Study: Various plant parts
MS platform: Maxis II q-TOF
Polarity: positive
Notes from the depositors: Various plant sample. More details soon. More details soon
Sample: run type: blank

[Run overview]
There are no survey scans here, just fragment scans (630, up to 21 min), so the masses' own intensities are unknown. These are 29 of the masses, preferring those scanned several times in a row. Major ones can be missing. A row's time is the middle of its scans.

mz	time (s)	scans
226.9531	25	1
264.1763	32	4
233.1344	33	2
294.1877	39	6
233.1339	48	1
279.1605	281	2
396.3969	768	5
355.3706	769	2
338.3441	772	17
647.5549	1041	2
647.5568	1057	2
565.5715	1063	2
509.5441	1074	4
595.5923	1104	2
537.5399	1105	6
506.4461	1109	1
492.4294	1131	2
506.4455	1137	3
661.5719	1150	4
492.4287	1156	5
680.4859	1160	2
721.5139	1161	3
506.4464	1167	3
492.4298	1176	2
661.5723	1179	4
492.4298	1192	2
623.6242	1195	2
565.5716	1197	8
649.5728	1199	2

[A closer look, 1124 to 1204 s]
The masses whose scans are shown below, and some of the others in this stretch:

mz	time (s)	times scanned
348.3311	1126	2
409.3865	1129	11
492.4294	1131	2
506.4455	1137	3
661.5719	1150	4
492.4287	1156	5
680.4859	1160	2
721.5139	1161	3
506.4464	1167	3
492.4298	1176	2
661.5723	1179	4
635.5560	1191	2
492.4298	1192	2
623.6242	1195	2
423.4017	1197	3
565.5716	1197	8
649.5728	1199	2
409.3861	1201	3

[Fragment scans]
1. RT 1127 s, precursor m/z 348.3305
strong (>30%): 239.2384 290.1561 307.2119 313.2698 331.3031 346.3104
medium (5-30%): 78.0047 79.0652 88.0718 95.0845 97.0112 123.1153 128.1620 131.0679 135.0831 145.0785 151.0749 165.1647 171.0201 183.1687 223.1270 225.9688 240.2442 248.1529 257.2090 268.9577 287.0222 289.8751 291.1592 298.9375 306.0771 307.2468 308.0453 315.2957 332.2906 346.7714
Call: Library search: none. No confident formula. Precursor loses NH3 to 331.3031. Fragments with one fitting formula: 165.1647 C12H21+.

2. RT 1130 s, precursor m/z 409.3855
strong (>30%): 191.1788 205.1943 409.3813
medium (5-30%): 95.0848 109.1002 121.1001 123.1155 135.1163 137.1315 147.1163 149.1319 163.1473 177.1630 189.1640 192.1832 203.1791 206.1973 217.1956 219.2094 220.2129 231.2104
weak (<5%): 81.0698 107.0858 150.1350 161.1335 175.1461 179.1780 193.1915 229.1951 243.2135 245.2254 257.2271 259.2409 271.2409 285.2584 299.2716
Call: Ion formula probably C30H49+. A better scan would help confirm this.

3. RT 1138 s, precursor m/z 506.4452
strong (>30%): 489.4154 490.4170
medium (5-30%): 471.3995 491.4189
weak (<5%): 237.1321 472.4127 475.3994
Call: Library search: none. Candidate ion formulas, none certain: C28H60NO6+, score 0.42. Precursor loses NH3 to 489.4154.

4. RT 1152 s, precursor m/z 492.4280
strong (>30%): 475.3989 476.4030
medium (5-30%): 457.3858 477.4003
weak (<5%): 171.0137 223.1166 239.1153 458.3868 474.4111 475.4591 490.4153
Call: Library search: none. Candidate ion formulas, none certain: C27H58NO6+, score 0.59. The first would be C27H54O6 as [M+NH4]+. If C27H58NO6+: fragments: 475.3989 C27H55O6+, 457.3858 C27H53O5+. Precursor loses NH3 to 475.3989.

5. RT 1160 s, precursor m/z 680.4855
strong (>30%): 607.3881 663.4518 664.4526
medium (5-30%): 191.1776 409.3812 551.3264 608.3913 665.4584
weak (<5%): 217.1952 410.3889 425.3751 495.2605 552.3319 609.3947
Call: Peaks explained: 663.4518 C42H64O4P+, 607.3881 C38H56O4P+, 409.3812 C30H49+. Ion formula probably C42H67NO4P+.

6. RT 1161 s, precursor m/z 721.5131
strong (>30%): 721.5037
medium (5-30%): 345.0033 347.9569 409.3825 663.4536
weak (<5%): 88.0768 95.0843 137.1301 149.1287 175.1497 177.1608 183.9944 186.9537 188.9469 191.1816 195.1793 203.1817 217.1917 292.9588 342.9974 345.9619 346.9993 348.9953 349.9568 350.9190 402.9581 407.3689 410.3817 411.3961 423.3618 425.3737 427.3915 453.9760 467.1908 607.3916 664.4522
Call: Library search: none. No confident formula. Fragments with one fitting formula: 88.0768 C4H10NO+.

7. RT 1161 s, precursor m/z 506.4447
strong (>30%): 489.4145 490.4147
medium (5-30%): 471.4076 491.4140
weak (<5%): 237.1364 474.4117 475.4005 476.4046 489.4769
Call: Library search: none. Candidate ion formulas, none certain: C28H60NO6+, score 0.48. Precursor loses NH3 to 489.4145.

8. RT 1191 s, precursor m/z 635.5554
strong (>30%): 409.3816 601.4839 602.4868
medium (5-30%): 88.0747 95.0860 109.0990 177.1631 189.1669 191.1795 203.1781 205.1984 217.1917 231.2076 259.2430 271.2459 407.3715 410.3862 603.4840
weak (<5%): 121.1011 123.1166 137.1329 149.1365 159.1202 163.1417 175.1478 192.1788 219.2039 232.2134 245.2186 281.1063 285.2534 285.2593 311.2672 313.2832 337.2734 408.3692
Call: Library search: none. No confident formula. Fragments with one fitting formula: 95.0860 C7H11+, 88.0747 C4H10NO+.

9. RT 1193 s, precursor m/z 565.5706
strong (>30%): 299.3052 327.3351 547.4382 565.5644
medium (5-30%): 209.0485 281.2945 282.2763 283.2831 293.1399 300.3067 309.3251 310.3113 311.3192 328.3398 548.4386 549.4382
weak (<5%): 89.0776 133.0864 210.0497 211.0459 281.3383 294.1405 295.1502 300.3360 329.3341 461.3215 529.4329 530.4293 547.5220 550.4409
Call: Assigned product ions: 327.3351 C20H43N2O+, 309.3251 C20H41N2+, 299.3052 C18H39N2O+. The ion is C36H73N2O2+.

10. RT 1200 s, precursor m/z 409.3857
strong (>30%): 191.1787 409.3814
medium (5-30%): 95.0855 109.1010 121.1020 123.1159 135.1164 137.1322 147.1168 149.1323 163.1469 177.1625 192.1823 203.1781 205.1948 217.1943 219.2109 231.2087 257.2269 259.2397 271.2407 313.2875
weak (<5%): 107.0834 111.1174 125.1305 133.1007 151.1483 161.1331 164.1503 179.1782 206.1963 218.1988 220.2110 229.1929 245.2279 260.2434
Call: The ion is C30H49+. A better scan would help confirm this.

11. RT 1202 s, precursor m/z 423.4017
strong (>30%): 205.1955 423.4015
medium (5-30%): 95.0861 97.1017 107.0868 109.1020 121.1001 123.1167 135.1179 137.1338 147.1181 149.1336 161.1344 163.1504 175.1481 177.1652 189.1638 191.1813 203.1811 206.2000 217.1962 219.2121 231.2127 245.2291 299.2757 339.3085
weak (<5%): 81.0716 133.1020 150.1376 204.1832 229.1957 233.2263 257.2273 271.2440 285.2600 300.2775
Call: Assigned ions: 219.2121 C16H27+, 205.1955 C15H25+, 149.1336 C11H17+. Ion formula probably C31H51+.

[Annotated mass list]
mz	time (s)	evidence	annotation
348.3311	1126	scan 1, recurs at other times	unknown (perhaps background, or a peak's tail)
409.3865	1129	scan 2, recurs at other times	tentatively C30H49+ (perhaps background, or a peak's tail)
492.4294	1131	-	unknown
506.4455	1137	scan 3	unknown
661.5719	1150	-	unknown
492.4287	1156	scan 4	unknown
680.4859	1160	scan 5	tentatively C42H67NO4P+
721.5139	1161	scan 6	unknown
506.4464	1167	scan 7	unknown
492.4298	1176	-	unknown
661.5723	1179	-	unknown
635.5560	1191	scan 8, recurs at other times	unknown (perhaps background, or a peak's tail)
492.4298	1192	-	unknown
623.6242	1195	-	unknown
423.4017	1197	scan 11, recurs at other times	tentatively C31H51+ (perhaps background, or a peak's tail)
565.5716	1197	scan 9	C36H73N2O2+
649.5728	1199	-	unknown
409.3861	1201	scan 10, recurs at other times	probably C30H49+ (perhaps background, or a peak's tail)